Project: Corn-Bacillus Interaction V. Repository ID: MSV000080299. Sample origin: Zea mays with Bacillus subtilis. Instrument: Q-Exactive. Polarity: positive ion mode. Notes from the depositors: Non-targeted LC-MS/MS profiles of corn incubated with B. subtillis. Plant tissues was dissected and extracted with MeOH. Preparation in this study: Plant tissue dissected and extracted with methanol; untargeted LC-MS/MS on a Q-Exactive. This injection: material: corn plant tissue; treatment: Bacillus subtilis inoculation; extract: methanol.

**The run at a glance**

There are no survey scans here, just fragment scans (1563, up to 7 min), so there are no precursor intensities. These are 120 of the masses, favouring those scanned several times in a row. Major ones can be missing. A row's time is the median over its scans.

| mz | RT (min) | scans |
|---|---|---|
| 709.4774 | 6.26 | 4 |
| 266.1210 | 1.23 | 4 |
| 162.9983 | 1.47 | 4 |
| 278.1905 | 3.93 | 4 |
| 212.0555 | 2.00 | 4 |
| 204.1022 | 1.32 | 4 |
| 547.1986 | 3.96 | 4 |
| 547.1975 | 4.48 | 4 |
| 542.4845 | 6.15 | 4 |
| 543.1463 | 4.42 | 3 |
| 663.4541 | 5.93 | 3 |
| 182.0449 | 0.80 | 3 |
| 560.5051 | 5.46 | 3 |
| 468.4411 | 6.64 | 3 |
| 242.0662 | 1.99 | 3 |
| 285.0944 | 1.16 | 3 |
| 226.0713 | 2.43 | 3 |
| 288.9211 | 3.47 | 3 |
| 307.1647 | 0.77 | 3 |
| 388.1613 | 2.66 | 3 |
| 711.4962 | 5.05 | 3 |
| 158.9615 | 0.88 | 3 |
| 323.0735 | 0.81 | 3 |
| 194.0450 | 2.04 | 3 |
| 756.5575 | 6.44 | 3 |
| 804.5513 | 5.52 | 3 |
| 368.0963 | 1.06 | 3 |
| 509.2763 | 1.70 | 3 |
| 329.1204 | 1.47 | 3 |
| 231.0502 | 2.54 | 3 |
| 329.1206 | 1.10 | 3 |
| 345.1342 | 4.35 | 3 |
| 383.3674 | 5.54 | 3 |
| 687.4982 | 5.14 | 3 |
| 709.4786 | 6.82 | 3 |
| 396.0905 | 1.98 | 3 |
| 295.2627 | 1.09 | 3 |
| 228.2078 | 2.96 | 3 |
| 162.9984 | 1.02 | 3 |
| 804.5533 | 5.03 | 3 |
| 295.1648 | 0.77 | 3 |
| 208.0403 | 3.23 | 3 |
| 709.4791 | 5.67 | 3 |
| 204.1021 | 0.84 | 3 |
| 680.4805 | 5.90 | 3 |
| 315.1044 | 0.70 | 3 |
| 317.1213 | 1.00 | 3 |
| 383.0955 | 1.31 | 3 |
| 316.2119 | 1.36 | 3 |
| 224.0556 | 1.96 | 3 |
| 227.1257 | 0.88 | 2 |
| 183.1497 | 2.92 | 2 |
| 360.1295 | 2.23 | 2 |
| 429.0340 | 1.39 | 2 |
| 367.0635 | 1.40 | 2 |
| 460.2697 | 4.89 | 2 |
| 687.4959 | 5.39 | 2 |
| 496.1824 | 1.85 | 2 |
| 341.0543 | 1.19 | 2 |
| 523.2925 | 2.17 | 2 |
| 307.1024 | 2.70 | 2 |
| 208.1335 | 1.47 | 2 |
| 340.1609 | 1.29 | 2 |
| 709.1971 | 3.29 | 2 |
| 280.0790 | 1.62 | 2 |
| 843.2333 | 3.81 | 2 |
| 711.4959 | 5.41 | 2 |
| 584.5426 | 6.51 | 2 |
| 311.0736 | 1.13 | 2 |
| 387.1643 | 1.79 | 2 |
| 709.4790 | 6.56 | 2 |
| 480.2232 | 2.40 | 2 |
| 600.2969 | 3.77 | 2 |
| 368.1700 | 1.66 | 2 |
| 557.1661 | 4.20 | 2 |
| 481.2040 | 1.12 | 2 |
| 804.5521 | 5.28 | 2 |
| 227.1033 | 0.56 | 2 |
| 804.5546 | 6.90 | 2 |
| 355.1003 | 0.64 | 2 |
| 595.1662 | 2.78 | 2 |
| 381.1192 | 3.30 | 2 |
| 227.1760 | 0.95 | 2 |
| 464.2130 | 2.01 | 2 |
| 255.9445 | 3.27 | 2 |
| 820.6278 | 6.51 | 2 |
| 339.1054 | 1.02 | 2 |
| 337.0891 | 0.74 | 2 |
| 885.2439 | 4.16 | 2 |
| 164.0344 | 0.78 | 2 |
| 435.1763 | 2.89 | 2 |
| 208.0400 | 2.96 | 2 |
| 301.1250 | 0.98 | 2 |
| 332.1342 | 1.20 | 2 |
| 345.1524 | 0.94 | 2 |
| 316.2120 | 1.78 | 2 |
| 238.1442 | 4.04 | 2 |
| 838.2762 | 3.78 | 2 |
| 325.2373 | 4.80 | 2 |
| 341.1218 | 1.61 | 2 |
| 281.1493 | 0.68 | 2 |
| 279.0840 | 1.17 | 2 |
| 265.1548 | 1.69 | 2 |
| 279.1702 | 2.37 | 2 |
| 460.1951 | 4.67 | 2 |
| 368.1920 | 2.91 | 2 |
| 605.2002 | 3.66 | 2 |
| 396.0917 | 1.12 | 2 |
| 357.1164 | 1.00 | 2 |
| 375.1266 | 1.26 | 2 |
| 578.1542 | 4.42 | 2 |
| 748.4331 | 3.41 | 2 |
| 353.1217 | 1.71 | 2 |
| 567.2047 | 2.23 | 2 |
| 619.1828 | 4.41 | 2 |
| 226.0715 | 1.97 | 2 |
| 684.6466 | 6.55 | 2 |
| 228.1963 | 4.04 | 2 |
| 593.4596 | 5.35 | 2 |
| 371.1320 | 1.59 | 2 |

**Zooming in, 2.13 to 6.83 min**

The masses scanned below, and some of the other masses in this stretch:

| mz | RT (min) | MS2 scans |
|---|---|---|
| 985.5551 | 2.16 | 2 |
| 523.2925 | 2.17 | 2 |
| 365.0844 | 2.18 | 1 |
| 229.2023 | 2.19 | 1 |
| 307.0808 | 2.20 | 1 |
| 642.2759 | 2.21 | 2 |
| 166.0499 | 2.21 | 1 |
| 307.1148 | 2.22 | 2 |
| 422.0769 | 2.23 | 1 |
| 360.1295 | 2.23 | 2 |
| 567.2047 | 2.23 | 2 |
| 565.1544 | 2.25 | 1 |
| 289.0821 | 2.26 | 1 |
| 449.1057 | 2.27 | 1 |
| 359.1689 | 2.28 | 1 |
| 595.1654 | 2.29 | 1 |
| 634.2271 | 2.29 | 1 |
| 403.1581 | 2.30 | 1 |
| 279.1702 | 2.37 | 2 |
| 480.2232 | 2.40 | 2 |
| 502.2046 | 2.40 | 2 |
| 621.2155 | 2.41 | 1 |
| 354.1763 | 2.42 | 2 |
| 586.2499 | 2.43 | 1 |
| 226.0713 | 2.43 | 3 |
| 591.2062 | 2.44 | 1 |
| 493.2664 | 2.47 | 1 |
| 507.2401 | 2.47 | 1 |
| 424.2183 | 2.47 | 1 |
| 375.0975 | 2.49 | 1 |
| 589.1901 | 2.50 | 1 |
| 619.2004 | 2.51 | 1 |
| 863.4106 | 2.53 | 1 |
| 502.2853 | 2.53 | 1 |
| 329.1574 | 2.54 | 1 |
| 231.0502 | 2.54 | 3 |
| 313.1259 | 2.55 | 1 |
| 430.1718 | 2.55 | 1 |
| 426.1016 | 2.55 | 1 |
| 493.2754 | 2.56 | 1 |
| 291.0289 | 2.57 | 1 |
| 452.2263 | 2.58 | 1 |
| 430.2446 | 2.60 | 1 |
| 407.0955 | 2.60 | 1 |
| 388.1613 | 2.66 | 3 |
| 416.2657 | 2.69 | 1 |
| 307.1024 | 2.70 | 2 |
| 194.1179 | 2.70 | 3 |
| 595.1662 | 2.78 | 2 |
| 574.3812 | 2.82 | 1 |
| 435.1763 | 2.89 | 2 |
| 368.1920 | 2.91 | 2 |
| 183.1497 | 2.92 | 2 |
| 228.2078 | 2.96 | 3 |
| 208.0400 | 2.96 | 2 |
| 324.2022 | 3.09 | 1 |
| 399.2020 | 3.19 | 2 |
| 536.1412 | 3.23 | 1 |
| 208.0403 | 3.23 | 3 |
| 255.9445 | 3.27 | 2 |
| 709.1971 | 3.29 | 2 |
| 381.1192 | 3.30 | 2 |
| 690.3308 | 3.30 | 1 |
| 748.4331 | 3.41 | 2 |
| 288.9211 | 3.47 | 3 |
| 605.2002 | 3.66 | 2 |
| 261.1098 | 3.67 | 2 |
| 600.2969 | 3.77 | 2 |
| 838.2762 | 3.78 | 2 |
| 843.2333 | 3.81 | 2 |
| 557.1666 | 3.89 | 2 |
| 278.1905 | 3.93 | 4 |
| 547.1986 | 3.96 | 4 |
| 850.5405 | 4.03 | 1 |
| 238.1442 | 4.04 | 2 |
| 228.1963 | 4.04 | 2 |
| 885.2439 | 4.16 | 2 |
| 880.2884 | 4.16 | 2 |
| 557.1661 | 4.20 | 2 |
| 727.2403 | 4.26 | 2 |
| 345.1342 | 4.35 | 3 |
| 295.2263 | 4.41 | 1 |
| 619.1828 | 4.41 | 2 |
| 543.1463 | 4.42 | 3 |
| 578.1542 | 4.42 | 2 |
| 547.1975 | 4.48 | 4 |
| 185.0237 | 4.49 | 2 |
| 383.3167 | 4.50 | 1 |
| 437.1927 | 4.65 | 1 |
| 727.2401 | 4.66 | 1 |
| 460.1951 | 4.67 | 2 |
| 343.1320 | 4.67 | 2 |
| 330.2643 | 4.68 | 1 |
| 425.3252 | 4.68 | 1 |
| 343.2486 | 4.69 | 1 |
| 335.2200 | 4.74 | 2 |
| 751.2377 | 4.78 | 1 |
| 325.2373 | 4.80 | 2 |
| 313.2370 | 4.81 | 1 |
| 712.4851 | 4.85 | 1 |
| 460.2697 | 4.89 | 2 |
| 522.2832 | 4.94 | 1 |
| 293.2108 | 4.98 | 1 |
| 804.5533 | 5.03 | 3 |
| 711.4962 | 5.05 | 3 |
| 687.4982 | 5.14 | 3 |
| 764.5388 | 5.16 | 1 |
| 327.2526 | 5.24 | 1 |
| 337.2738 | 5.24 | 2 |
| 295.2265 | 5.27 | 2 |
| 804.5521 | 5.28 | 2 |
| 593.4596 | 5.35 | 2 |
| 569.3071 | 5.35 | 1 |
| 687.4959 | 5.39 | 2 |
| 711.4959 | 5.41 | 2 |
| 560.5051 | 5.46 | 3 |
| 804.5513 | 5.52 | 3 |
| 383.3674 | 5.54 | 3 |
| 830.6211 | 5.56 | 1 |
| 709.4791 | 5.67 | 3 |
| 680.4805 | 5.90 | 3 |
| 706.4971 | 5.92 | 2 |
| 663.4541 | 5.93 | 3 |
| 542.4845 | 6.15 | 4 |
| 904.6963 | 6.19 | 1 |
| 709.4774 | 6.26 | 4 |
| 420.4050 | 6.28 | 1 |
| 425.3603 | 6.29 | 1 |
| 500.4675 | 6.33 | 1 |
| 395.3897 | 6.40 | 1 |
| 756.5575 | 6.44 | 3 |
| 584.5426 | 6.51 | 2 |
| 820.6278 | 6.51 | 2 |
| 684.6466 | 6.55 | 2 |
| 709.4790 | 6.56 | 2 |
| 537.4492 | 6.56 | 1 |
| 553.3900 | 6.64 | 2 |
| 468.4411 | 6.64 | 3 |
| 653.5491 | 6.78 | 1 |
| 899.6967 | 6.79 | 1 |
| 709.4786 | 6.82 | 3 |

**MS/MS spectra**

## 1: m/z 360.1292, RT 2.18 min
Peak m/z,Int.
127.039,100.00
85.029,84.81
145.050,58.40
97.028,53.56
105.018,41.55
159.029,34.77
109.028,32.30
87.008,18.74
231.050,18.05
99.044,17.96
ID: [M+NH4]+ of C15H18O9; probably O=C(O)CC(=O)OCC1OC(Oc2ccccc2)C(O)C(O)C1O or a near isomer.
Peaks: m/z 231.050 C9H11O7+; m/z 159.029 C6H7O5+; m/z 145.050 C6H9O4+; m/z 127.039 C6H7O3+; m/z 109.028 C6H5O2+; m/z 105.018 C3H5O4+; m/z 99.044 C5H7O2+; m/z 97.028 C5H5O2+; m/z 87.008 C3H3O3+; m/z 85.029 C4H5O2+

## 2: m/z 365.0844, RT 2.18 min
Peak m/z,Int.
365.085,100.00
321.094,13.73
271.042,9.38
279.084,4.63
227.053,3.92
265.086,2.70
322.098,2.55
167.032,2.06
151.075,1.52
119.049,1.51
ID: Elutes with scan 1, and together they fit one molecule, C15H18O9, as [M+NH4]+ there and [M+Na]+ here. Tentatively O=C(O)CC(=O)OCC1OC(Oc2ccccc2)C(O)C(O)C1O or a related isomer (C15H18O9, [M+Na]+).
Peaks: m/z 365.085 C15H18NaO9+ (precursor); m/z 321.094 C14H18NaO7+ (loss of CO2); m/z 279.084 C12H16NaO6+ (loss of C3H2O3); m/z 271.042 C9H12NaO8+ (loss of C6H6O); m/z 227.053 C8H12NaO6+; m/z 167.032 C6H8NaO4+; m/z 151.075 C9H11O2+; m/z 119.049 C8H7O+

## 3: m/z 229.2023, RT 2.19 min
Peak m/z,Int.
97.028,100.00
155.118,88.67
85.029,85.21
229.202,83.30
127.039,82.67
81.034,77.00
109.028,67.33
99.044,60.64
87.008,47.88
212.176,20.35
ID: Composition C11H25N4O+; not identified further. A better scan would help confirm this.

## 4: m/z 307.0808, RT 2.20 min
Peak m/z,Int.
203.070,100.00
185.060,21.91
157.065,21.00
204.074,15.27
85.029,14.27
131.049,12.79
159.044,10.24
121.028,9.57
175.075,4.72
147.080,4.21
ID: Losses from the precursor: C6H8O6 to 131.049. Small ions: 85.029 C4H5O2+. No confident formula. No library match.

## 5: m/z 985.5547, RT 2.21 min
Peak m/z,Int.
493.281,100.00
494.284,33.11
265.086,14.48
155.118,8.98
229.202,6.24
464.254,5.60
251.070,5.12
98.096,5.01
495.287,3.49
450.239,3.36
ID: Best ion formula, uncertain: C56H73N8O8+.
Peaks: m/z 464.254 C27H34N3O4+; m/z 251.070 C16H11O3+; m/z 229.202 C11H25N4O+; m/z 155.118 C8H15N2O+; m/z 98.096 C6H12N+

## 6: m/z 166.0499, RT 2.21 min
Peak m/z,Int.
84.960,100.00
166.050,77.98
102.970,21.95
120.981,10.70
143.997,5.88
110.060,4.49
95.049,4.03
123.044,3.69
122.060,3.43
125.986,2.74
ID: Composition C8H8NO3+; not identified further. Possibly formed in the source. Much of the strong signal is not assigned to this ion.

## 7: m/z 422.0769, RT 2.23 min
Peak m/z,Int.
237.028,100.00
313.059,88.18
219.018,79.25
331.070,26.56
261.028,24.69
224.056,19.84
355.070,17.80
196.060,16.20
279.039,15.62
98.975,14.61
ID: Likely metal adduct ion.

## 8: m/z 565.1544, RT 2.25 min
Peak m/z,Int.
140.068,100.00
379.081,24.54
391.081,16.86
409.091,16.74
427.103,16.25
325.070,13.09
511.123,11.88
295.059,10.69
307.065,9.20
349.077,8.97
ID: Composition C26H29O14+; not identified further. A better scan would help confirm this. Much of the strong signal is not assigned to this ion.

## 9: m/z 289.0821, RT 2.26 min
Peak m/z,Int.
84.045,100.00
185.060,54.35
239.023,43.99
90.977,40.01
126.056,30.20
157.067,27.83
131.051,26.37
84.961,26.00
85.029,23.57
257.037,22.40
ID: Small ions: 84.045 C4H6NO+. Often a marker: 84.045 (glutamate or glutamine fragment); isomers are possible. No confident formula. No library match.

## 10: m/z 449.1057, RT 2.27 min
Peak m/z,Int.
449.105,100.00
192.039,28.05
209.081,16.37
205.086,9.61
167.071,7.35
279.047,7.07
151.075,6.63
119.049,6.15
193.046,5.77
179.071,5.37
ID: Small ions: 167.071 C9H11O3+. No confident formula. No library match.

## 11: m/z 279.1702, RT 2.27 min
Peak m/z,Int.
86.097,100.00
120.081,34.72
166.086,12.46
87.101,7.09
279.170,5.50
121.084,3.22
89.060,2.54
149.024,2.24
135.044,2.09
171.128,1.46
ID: Tentatively H-Leu-Phe-OH, CC(C)CC(N)C(=O)NC(Cc1ccccc1)C(=O)O or a related isomer (C15H22N2O3, [M+H]+). Likely class: Carboxylic acids and derivatives.
Peaks: m/z 279.170 C15H23N2O3+ (precursor); m/z 166.086 C9H12NO2+; m/z 120.081 C8H10N+; m/z 86.097 C5H12N+

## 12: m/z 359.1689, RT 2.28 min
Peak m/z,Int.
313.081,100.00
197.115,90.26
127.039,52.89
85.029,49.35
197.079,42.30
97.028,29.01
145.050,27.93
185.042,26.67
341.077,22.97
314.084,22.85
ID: Losses from the precursor: C6H10O5 to 197.115. Small ions: 127.039 C6H7O3+, 97.028 C5H5O2+, 85.029 C4H5O2+. No confident formula. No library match.

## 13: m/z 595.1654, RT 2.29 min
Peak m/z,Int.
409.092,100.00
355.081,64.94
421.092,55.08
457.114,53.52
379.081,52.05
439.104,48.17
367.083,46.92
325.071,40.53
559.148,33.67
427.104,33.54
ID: Composition C27H31O15+; not identified further.

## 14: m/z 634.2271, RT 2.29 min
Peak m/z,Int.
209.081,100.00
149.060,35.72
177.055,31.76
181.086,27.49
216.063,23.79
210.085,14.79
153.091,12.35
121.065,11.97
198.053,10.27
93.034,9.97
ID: Small ions: 121.065 C8H9O+, 93.034 C6H5O+. No confident formula. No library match.

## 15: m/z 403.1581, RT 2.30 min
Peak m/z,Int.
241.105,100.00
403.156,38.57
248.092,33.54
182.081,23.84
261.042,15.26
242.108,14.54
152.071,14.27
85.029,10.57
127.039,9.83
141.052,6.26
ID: Ion C16H28NaO10+, likely [M+Na]+ of C16H28O10; structure open.
Peaks: m/z 403.156 C16H28NaO10+ (precursor); m/z 241.105 C10H18NaO5+; m/z 141.052 C5H10NaO3+; m/z 127.039 C6H7O3+; m/z 85.029 C4H5O2+

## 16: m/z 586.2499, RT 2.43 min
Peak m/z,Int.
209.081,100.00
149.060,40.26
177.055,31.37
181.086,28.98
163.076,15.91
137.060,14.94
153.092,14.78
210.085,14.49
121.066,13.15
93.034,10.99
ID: Tentatively Citrusin B, COc1cc(C(O)C(CO)Oc2c(OC)cc(C=CCO)cc2OC)ccc1OC1OC(CO)C(O)C(O)C1O or a related isomer (C27H36O13, [M+NH4]+).
Structure candidates for C27H36O13 [M+NH4]+, most likely first: Citrusin B, COc1cc(C(O)C(CO)Oc2c(OC)cc(C=CCO)cc2OC)ccc1OC1OC(CO)C(O)C(O)C1O (30%); Guaiacylglycerol beta-sinapyl ether 7-O-glucoside, COc1cc(C(OC2OC(CO)C(O)C(O)C2O)C(CO)Oc2c(OC)cc(C=CCO)cc2OC)ccc1O (11%); COc1cc(C(O)C(CO)Oc2c(OC)cc(C=CCOC3OC(CO)C(O)C(O)C3O)cc2OC)ccc1O (3%); other (56%)
Peaks: m/z 209.081 C11H13O4+; m/z 181.086 C10H13O3+; m/z 177.055 C10H9O3+; m/z 163.076 C10H11O2+; m/z 153.092 C9H13O2+; m/z 149.060 C9H9O2+; m/z 137.060 C8H9O2+; m/z 93.034 C6H5O+

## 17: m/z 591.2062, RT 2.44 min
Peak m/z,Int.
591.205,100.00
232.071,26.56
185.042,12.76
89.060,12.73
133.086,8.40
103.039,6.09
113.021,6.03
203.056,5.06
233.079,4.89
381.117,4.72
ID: Comes out with scan 16, and the two masses fit one molecule, C27H36O13, as [M+NH4]+ there and [M+Na]+ here. So this ion is probably C27H36NaO13+.
Structure candidates for C27H36O13 [M+Na]+, most likely first: Citrusin B, COc1cc(C(O)C(CO)Oc2c(OC)cc(C=CCO)cc2OC)ccc1OC1OC(CO)C(O)C(O)C1O (6%); COc1cc(C(O)C(COC2OC(CO)C(O)C(O)C2O)Oc2c(OC)cc(C=CCO)cc2OC)ccc1O (5%); Guaiacylglycerol beta-sinapyl ether 7-O-glucoside, COc1cc(C(OC2OC(CO)C(O)C(O)C2O)C(CO)Oc2c(OC)cc(C=CCO)cc2OC)ccc1O (5%); other (84%)
Peaks: m/z 591.205 C27H36NaO13+ (precursor); m/z 233.079 C11H14NaO4+; m/z 232.071 C11H13NaO4+•; m/z 203.056 C8H11O6+; m/z 185.042 C6H10NaO5+; m/z 133.086 C6H13O3+; m/z 113.021 C3H6NaO3+; m/z 103.039 C4H7O3+; m/z 89.060 C4H9O2+

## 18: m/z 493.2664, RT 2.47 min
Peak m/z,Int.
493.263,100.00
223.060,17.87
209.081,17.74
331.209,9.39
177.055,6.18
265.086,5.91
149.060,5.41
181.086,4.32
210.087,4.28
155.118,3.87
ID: Small ions: 155.118 C8H15N2O+. No confident formula. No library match.

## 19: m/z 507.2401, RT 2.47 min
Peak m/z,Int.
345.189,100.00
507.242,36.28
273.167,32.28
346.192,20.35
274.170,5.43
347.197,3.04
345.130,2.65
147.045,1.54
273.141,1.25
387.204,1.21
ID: Ion C21H40NaO12+, likely [M+Na]+ of C21H40O12; structure open.
Peaks: m/z 507.242 C21H40NaO12+ (precursor); m/z 345.189 C15H30NaO7+; m/z 273.167 C12H26NaO5+

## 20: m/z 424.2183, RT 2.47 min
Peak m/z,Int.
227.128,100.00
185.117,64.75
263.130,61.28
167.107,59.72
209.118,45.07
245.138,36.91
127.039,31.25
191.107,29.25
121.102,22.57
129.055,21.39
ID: Ion C18H34NO10+, likely [M+NH4]+ of C18H30O10; structure open.
Peaks: m/z 245.138 C12H21O5+; m/z 227.128 C12H19O4+; m/z 209.118 C12H17O3+; m/z 191.107 C12H15O2+; m/z 185.117 C10H17O3+; m/z 167.107 C10H15O2+; m/z 129.055 C6H9O3+; m/z 127.039 C6H7O3+; m/z 121.102 C9H13+

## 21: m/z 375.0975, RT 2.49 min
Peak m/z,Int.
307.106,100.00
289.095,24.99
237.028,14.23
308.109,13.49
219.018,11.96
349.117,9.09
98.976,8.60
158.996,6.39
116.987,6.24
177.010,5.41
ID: Reads as iron adduct ion (FeC15H24N2O4Na+).

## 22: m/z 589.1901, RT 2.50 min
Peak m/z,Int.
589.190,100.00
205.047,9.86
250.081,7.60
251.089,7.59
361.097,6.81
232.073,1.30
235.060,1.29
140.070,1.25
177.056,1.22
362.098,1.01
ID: Ion C27H34NaO13+, likely [M+Na]+ of C27H34O13; structure open.
Structure candidates for C27H34O13 [M+Na]+, most likely first: COc1cc(C=CC(=O)OCC2OC(Oc3c(OC)cc(CC(O)CO)cc3OC)C(O)C(O)C2O)ccc1O (in silico) (14%); other (86%)
Peaks: m/z 589.190 C27H34NaO13+ (precursor); m/z 361.097 C11H21O13+; m/z 251.089 C11H16NaO5+; m/z 250.081 C11H15NaO5+•; m/z 235.060 C12H11O5+; m/z 232.073 C13H12O4+•; m/z 205.047 C9H10NaO4+

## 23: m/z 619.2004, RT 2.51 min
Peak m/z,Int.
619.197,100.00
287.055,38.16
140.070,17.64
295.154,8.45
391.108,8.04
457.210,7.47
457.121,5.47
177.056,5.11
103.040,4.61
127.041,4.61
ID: Ion C28H36NaO14+, likely [M+Na]+ of C28H36O14; structure open. A better scan would help confirm this.
Peaks: m/z 619.197 C28H36NaO14+ (precursor); m/z 391.108 C12H23O14+; m/z 295.154 C16H23O5+; m/z 287.055 C15H11O6+; m/z 103.040 C4H7O3+

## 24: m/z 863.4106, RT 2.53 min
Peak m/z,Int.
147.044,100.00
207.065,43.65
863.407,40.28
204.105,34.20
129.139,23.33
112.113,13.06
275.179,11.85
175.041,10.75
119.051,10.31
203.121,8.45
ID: Small ions: 129.139 C7H17N2+. No confident formula. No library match.

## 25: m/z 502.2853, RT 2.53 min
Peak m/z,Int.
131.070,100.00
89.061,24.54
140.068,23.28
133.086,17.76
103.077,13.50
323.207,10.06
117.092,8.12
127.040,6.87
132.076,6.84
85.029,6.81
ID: Comes out with scan 19, and together they fit one molecule, C21H40O12, as [M+Na]+ there and [M+NH4]+ here. From this scan alone: Small ions: 133.086 C6H13O3+, 131.070 C6H11O3+. Often a marker: 133.086 (polyethylene glycol unit); isomers are possible. No confident formula. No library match.

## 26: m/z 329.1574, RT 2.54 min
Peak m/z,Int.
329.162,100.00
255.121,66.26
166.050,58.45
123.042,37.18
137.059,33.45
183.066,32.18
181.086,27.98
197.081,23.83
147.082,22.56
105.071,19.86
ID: Small ions: 105.071 C8H9+. No confident formula. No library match.

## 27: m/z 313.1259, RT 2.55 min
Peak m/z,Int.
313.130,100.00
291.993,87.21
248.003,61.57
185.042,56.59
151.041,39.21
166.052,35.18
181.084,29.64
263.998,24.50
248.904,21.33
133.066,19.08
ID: Losses from the precursor: C5H8O4 to 181.084. No confident formula. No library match.

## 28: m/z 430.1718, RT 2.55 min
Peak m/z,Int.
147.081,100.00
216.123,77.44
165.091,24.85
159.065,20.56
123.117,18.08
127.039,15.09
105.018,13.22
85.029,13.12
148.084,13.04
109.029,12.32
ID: Best ion formula, uncertain: C19H28NO10+.
Peaks: m/z 216.123 C10H18NO4+; m/z 165.091 C10H13O2+; m/z 159.065 C7H11O4+; m/z 147.081 C10H11O+; m/z 127.039 C6H7O3+; m/z 123.117 C9H15+; m/z 109.029 C6H5O2+; m/z 105.018 C3H5O4+; m/z 85.029 C4H5O2+

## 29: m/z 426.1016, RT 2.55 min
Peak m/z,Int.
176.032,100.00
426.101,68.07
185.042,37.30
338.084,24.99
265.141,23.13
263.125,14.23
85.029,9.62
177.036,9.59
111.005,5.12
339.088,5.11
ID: Ion C16H21NNaO11+, likely [M+Na]+ of C16H21NO11; structure open.
Peaks: m/z 426.101 C16H21NNaO11+ (precursor); m/z 338.084 C13H17NNaO8+ (loss of C3H4O3); m/z 263.125 C13H20NaO4+; m/z 185.042 C6H10NaO5+; m/z 176.032 C7H7NNaO3+; m/z 111.005 C3H4NaO3+; m/z 85.029 C4H5O2+

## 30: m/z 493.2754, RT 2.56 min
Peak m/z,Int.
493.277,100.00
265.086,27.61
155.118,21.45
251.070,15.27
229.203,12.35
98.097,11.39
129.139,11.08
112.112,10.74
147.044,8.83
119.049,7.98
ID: Small ions: 155.118 C8H15N2O+, 129.139 C7H17N2+, 112.112 C7H14N+, 98.097 C6H12N+. No confident formula. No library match.

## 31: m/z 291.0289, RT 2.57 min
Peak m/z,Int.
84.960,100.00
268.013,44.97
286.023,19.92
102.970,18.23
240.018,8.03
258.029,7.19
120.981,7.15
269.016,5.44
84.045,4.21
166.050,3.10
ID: Reads as calcium adduct ion (CaC11H11N2O5+).

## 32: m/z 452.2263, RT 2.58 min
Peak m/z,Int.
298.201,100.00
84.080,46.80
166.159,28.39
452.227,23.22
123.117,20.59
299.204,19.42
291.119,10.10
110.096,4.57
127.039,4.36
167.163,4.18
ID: [M+Na]+ of C21H35NO8; best candidate, uncertain: COC(=O)CCC(=O)OCCN1C(C)(C)CC(OC(=O)CCC(=O)OC)CC1(C)C.
Structure candidates for C21H35NO8 [M+Na]+, most likely first: COC(=O)CCC(=O)OCCN1C(C)(C)CC(OC(=O)CCC(=O)OC)CC1(C)C (51%); other (49%)
Peaks: m/z 452.227 C21H35NNaO8+ (precursor); m/z 298.201 C16H28NO4+; m/z 166.159 C11H20N+; m/z 127.039 C6H7O3+; m/z 123.117 C9H15+; m/z 110.096 C7H12N+; m/z 84.080 C5H10N+

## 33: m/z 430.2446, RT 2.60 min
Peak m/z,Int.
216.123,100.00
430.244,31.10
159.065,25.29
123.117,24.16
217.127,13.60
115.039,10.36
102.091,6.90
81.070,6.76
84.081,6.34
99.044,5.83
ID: Elutes with scan 32, and together they fit one molecule, C21H35NO8, as [M+Na]+ there and [M+H]+ here. Likely COC(=O)CCC(=O)OCCN1C(C)(C)CC(OC(=O)CCC(=O)OC)CC1(C)C (C21H35NO8, [M+H]+). Likely class: Carboxylic acids and derivatives.
Structure candidates for C21H35NO8 [M+H]+, most likely first: COC(=O)CCC(=O)OCCN1C(C)(C)CC(OC(=O)CCC(=O)OC)CC1(C)C (78%); other (22%)
Peaks: m/z 430.244 C21H36NO8+ (precursor); m/z 216.123 C10H18NO4+; m/z 159.065 C7H11O4+; m/z 123.117 C9H15+; m/z 115.039 C5H7O3+; m/z 102.091 C5H12NO+; m/z 99.044 C5H7O2+; m/z 84.081 C5H10N+ tetrahydropyridinium (piperidine type); m/z 81.070 C6H9+

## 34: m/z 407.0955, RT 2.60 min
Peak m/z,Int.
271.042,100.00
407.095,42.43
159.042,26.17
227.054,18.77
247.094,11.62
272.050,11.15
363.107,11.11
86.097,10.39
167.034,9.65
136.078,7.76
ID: Losses from the precursor: CO2 to 363.107. Small ions: 86.097 C5H12N+. No confident formula. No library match.

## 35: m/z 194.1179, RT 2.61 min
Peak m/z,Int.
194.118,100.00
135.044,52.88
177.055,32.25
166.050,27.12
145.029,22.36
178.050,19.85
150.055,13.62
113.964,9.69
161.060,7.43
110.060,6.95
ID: Best ion formula, uncertain: C11H16NO2+.

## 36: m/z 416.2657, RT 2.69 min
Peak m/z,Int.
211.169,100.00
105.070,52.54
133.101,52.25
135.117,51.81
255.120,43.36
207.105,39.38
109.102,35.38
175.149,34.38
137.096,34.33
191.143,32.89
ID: Composition C21H38NO7+; not identified further.
Peaks: m/z 211.169 C13H23O2+; m/z 207.105 C15H13N+•; m/z 191.143 C13H19O+; m/z 175.149 C13H19+; m/z 137.096 C9H13O+; m/z 135.117 C10H15+; m/z 133.101 C10H13+; m/z 105.070 C8H9+

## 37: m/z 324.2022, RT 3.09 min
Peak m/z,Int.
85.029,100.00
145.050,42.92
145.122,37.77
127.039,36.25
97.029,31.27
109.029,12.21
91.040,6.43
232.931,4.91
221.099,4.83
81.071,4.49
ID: Ion C14H30NO7+, likely [M+NH4]+ of C14H26O7; structure open.
Peaks: m/z 145.122 C8H17O2+; m/z 145.050 C6H9O4+; m/z 127.039 C6H7O3+; m/z 109.029 C6H5O2+; m/z 97.029 C5H5O2+; m/z 91.040 C3H7O3+; m/z 85.029 C4H5O2+; m/z 81.071 C6H9+

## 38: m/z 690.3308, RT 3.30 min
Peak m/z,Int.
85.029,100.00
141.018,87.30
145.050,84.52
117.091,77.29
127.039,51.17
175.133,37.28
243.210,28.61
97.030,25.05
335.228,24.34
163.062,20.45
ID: Composition C32H52NO15+; not identified further.
Peaks: m/z 243.210 C18H27+; m/z 175.133 C9H19O3+; m/z 163.062 C9H9NO2+•; m/z 145.050 C6H9O4+; m/z 141.018 C6H5O4+; m/z 127.039 C6H7O3+; m/z 117.091 C6H13O2+; m/z 85.029 C4H5O2+

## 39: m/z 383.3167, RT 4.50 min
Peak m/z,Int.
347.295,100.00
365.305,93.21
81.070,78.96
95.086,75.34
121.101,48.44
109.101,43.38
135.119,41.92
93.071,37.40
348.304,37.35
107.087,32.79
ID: Ion C23H43O4+, likely [M+H]+ of C23H42O4; structure open.
Peaks: m/z 365.305 C23H41O3+ (loss of H2O); m/z 347.295 C23H39O2+ (loss of 2 H2O); m/z 121.101 C9H13+; m/z 109.101 C8H13+; m/z 95.086 C7H11+; m/z 93.071 C7H9+; m/z 81.070 C6H9+

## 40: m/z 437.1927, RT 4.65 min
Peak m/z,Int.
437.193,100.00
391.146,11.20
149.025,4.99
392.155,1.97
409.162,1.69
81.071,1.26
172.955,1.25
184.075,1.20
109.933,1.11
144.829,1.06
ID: Losses from the precursor: C2H4 to 409.162. Small ions: 81.071 C6H9+. No confident formula. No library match.

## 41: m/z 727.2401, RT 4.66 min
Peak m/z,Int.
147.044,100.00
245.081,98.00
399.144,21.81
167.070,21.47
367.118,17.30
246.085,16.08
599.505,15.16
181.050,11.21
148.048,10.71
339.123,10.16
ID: Ion C40H39O13+, likely [M+H]+ of C40H38O13; structure open.
Structure candidates for C40H38O13 [M+H]+, most likely first: COc1cc(C2OC(c3cc(OC)c(O)c(OC)c3)C(COC(=O)C=Cc3ccc(O)cc3)C2COC(=O)C=Cc2ccc(O)cc2)cc(C=O)c1O (10%); other (90%)
Peaks: m/z 399.144 C22H23O7+; m/z 367.118 C21H19O6+; m/z 339.123 C20H19O5+; m/z 245.081 C14H13O4+; m/z 181.050 C9H9O4+; m/z 167.070 C9H11O3+; m/z 147.044 C9H7O2+

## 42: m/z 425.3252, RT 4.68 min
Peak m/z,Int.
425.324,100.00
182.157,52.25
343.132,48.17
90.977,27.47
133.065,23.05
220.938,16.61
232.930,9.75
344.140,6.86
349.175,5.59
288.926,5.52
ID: Best ion formula, uncertain: C23H46NaO5+. A better scan would help confirm this. Much of the strong signal is not assigned to this ion.

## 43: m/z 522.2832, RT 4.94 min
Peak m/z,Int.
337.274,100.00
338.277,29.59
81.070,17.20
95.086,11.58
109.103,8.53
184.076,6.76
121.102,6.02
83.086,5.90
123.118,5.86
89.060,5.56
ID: Composition C24H45NO9P+; not identified further. Likely class: Glycerophospholipids.
Peaks: m/z 337.274 C21H37O3+; m/z 184.076 C12H10NO+; m/z 95.086 C7H11+; m/z 89.060 C4H9O2+; m/z 83.086 C6H11+; m/z 81.070 C6H9+

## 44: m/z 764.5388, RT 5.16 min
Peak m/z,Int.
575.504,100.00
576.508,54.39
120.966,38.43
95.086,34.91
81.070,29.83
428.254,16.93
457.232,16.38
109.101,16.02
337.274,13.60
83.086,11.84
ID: Small ions: 109.101 C8H13+, 95.086 C7H11+, 83.086 C6H11+, 81.070 C6H9+. No confident formula. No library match.

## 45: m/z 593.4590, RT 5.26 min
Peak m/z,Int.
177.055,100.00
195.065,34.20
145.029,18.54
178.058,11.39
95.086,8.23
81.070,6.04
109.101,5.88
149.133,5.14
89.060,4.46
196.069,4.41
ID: Composition C39H61O4+; not identified further. Likely class: Steroids and steroid derivatives.
Peaks: m/z 195.065 C10H11O4+; m/z 177.055 C10H9O3+; m/z 149.133 C11H17+; m/z 145.029 C9H5O2+; m/z 109.101 C8H13+; m/z 95.086 C7H11+; m/z 81.070 C6H9+

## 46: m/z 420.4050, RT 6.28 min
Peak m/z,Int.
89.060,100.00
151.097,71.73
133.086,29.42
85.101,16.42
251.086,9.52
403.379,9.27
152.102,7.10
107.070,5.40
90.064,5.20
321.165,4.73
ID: Tentatively 2-[2-(2-octadecoxyethoxy)ethoxy]ethanol, CCCCCCCCCCCCCCCCCCOCCOCCOCCO or a related isomer (C24H50O4, [M+NH4]+). Likely class: Organooxygen compounds.
Peaks: m/z 403.379 C24H51O4+ (loss of NH3); m/z 151.097 C6H15O4+; m/z 107.070 C4H11O3+; m/z 85.101 C6H13+

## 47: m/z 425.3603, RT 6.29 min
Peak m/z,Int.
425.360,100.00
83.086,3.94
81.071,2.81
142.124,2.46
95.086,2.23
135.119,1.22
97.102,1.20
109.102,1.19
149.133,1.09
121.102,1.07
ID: Elutes with scan 46, and together they fit one molecule, C24H50O4, as [M+NH4]+ there and [M+Na]+ here. That would make the ion C24H50NaO4+.
Peaks: m/z 425.360 C24H50NaO4+ (precursor); m/z 149.133 C11H17+; m/z 109.102 C8H13+; m/z 97.102 C7H13+; m/z 95.086 C7H11+; m/z 83.086 C6H11+; m/z 81.071 C6H9+

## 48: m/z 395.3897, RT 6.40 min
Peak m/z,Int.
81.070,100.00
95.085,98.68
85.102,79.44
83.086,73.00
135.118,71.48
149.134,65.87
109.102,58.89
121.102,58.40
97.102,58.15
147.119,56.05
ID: Small ions: 95.085 C7H11+, 81.070 C6H9+. No confident formula. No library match.

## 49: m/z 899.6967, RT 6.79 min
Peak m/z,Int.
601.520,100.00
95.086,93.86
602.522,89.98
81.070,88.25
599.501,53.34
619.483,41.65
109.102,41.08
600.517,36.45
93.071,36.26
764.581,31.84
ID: Small ions: 95.086 C7H11+, 81.070 C6H9+. No confident formula. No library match.

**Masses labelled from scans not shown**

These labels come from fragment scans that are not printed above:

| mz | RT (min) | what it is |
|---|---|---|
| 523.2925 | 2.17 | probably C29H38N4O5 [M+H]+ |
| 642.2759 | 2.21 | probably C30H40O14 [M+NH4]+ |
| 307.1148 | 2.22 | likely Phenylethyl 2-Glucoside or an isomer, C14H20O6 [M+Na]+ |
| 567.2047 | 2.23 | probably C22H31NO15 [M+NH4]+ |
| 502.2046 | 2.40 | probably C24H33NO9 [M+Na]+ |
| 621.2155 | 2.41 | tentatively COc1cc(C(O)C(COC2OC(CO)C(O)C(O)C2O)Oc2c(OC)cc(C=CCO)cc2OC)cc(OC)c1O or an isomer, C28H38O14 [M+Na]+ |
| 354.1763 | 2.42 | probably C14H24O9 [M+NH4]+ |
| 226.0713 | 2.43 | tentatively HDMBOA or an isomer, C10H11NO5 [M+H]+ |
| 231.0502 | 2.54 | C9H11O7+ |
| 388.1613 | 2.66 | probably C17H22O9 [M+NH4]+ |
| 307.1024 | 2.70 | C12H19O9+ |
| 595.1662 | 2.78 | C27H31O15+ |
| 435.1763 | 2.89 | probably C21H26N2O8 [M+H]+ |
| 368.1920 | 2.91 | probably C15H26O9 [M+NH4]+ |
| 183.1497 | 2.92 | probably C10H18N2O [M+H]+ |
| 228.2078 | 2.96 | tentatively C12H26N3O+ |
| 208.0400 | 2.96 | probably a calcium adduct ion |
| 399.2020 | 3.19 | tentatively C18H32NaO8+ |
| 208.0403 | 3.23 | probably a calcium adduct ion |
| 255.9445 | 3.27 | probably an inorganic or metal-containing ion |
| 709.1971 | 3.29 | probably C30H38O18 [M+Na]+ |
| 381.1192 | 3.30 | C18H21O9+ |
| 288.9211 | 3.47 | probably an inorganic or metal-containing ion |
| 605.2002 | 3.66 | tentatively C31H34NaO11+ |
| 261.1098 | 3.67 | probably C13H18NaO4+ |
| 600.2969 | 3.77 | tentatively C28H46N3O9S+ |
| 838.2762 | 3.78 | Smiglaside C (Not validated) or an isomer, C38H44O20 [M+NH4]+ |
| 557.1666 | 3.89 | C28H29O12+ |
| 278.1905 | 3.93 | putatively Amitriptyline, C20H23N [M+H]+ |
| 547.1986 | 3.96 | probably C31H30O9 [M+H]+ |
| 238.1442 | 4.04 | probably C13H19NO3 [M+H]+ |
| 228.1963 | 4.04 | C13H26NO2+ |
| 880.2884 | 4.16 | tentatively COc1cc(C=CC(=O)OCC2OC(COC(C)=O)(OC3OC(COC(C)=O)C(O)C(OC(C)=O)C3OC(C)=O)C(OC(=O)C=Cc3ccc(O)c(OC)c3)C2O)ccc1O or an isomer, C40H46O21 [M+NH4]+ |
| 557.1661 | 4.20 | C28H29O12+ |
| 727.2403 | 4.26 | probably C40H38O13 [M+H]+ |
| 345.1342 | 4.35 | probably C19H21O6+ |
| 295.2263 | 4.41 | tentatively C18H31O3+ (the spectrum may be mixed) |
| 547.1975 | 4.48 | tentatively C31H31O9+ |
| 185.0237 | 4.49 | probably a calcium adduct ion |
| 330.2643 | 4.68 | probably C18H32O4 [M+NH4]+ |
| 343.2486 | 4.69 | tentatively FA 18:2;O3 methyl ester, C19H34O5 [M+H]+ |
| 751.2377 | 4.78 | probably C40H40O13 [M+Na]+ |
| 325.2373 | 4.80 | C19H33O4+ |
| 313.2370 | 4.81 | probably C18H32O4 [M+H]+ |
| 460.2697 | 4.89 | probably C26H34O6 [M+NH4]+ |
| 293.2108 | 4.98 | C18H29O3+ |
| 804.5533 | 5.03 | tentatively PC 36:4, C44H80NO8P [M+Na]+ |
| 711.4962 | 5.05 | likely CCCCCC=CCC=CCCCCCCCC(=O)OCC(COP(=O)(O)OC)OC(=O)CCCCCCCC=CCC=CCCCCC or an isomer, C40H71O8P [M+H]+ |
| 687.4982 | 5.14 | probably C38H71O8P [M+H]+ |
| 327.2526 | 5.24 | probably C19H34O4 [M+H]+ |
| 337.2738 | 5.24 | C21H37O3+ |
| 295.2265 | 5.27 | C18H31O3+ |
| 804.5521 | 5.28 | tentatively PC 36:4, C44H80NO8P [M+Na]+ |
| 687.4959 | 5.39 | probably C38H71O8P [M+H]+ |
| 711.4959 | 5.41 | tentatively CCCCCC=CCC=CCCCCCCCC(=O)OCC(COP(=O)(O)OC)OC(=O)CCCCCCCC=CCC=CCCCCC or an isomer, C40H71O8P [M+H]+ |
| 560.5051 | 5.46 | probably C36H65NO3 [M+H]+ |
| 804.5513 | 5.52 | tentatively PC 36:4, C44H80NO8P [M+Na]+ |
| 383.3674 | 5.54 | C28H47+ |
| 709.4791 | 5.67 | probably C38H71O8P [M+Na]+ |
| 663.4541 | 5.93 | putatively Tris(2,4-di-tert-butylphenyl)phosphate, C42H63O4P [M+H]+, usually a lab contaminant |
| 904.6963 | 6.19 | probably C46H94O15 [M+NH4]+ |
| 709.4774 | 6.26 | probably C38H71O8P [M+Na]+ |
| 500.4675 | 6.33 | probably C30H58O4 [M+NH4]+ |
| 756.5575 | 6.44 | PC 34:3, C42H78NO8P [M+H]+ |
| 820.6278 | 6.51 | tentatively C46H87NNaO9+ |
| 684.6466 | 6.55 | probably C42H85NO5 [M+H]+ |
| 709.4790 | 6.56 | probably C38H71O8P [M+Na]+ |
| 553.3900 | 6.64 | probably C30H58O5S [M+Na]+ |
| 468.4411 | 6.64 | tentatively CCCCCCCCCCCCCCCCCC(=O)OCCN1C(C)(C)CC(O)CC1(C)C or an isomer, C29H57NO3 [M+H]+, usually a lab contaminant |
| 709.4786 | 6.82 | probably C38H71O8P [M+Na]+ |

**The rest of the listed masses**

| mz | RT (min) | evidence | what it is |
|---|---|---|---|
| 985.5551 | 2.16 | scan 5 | tentatively C56H73N8O8+ |
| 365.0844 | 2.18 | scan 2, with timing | probably [M+Na]+ of the molecule that gives 360.1295 (likely O=C(O)CC(=O)OCC1OC(Oc2ccccc2)C(O)C(O)C1O or an isomer) |
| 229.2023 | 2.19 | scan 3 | probably C11H25N4O+ |
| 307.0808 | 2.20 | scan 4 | unassigned |
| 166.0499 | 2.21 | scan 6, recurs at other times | probably C8H8NO3+ (the spectrum may be mixed) (perhaps background, or a peak's tail) |
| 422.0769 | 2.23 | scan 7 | probably a metal adduct ion |
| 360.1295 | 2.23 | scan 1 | likely O=C(O)CC(=O)OCC1OC(Oc2ccccc2)C(O)C(O)C1O or an isomer, C15H18O9 [M+NH4]+ |
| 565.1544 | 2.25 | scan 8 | probably C26H29O14+ (the spectrum may be mixed) |
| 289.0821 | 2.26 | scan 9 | unassigned |
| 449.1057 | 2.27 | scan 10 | unassigned |
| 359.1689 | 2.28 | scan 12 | unassigned |
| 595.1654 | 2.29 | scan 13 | probably C27H31O15+ |
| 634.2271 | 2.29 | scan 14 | unassigned |
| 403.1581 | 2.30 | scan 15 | probably C16H28O10 [M+Na]+ |
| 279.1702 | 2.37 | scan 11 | tentatively H-Leu-Phe-OH or an isomer, C15H22N2O3 [M+H]+ |
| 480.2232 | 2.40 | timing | probably [M+H]+ of the molecule that gives 502.2046 (C24H33NO9) |
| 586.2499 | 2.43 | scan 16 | tentatively Citrusin B or an isomer, C27H36O13 [M+NH4]+ |
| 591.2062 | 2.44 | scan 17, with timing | probably [M+Na]+ of the molecule that gives 586.2499 (tentatively Citrusin B or an isomer) |
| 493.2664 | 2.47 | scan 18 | unassigned |
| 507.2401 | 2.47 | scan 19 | probably C21H40O12 [M+Na]+ |
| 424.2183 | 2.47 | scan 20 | probably C18H30O10 [M+NH4]+ |
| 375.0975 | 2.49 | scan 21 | probably an iron adduct ion |
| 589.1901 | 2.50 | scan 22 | probably C27H34O13 [M+Na]+ |
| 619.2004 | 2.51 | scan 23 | probably C28H36O14 [M+Na]+ |
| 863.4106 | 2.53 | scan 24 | unassigned |
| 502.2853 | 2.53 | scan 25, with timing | probably [M+NH4]+ of the molecule that gives 507.2401 (C21H40O12) |
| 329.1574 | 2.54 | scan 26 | unassigned |
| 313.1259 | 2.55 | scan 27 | unassigned |
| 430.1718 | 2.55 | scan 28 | tentatively C19H28NO10+ |
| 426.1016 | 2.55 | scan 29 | probably C16H21NO11 [M+Na]+ |
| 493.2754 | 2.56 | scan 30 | unassigned |
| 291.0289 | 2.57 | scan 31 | probably a calcium adduct ion |
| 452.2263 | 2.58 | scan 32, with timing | probably [M+Na]+ of the molecule that gives 430.2446 (C21H35NO8), usually a lab contaminant |
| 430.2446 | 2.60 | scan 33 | likely COC(=O)CCC(=O)OCCN1C(C)(C)CC(OC(=O)CCC(=O)OC)CC1(C)C, C21H35NO8 [M+H]+, usually a lab contaminant |
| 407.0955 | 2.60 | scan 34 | unassigned |
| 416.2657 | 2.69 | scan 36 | C21H38NO7+ |
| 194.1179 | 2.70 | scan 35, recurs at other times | tentatively C11H16NO2+ (perhaps background, or a peak's tail) |
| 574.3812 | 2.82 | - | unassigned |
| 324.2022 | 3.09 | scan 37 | probably C14H26O7 [M+NH4]+ |
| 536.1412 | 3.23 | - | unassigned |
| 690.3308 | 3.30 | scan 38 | C32H52NO15+ |
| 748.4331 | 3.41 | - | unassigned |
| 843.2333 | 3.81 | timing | probably [M+Na]+ of the molecule that gives 838.2762 (Smiglaside C (Not validated) or an isomer) |
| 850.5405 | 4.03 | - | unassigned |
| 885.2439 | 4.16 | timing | probably [M+Na]+ of the molecule that gives 880.2884 (C40H46O21) |
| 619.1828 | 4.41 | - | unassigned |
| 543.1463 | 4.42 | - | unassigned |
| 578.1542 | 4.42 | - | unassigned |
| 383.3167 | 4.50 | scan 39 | probably C23H42O4 [M+H]+ |
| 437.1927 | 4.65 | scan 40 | unassigned |
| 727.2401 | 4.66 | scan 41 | probably C40H38O13 [M+H]+ |
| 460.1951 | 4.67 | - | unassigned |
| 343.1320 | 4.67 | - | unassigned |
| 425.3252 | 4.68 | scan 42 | tentatively C23H46NaO5+ (the spectrum may be mixed) |
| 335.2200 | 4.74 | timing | probably [M+Na]+ of the molecule that gives 313.2370 (C18H32O4) |
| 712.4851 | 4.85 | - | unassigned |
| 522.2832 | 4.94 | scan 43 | C24H45NO9P+ |
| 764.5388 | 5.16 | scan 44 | unassigned |
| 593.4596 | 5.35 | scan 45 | C39H61O4+ |
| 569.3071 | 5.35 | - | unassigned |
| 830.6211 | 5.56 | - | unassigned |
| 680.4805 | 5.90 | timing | probably [M+NH4]+ of the molecule that gives 663.4541 (putatively Tris(2,4-di-tert-butylphenyl)phosphate), usually a lab contaminant |
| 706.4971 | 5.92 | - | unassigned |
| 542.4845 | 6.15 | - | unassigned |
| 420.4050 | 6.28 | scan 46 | tentatively 2-[2-(2-octadecoxyethoxy)ethoxy]ethanol or an isomer, C24H50O4 [M+NH4]+, usually a lab contaminant |
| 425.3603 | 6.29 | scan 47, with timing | probably [M+Na]+ of the molecule that gives 420.4050 (tentatively 2-[2-(2-octadecoxyethoxy)ethoxy]ethanol or an isomer), usually a lab contaminant |
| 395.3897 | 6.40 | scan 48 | unassigned |
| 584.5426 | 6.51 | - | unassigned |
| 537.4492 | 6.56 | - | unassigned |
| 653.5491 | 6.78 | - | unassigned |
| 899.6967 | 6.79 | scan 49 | unassigned |

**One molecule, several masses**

- At 2.23 min, 2 masses probably come from one molecule, likely O=C(O)CC(=O)OCC1OC(Oc2ccccc2)C(O)C(O)C1O or an isomer (C15H18O9): 360.1295 [M+NH4]+ and 365.0844 [M+Na]+.
- At 2.40 min, 2 masses probably come from one molecule, C24H33NO9: 502.2046 [M+Na]+ and 480.2232 [M+H]+.
- At 2.43 min, 2 masses probably come from one molecule, tentatively Citrusin B or an isomer (C27H36O13): 586.2499 [M+NH4]+ and 591.2062 [M+Na]+.
- At 2.47 min, 2 masses probably come from one molecule, C21H40O12: 507.2401 [M+Na]+ and 502.2853 [M+NH4]+.
- At 2.60 min, 2 masses probably come from one molecule, likely COC(=O)CCC(=O)OCCN1C(C)(C)CC(OC(=O)CCC(=O)OC)CC1(C)C (C21H35NO8), usually a lab contaminant: 430.2446 [M+H]+ and 452.2263 [M+Na]+.
- At 3.78 min, 2 masses probably come from one molecule, Smiglaside C (Not validated) or an isomer (C38H44O20): 838.2762 [M+NH4]+ and 843.2333 [M+Na]+.
- At 4.16 min, 2 masses probably come from one molecule, tentatively COc1cc(C=CC(=O)OCC2OC(COC(C)=O)(OC3OC(COC(C)=O)C(O)C(OC(C)=O)C3OC(C)=O)C(OC(=O)C=Cc3ccc(O)c(OC)c3)C2O)ccc1O or an isomer (C40H46O21): 880.2884 [M+NH4]+ and 885.2439 [M+Na]+.
- At 4.81 min, 2 masses probably come from one molecule, C18H32O4: 313.2370 [M+H]+ and 335.2200 [M+Na]+.
- At 5.93 min, 2 masses probably come from one molecule, putatively Tris(2,4-di-tert-butylphenyl)phosphate (C42H63O4P), usually a lab contaminant: 663.4541 [M+H]+ and 680.4805 [M+NH4]+.
- At 6.28 min, 2 masses probably come from one molecule, tentatively 2-[2-(2-octadecoxyethoxy)ethoxy]ethanol or an isomer (C24H50O4), usually a lab contaminant: 420.4050 [M+NH4]+ and 425.3603 [M+Na]+.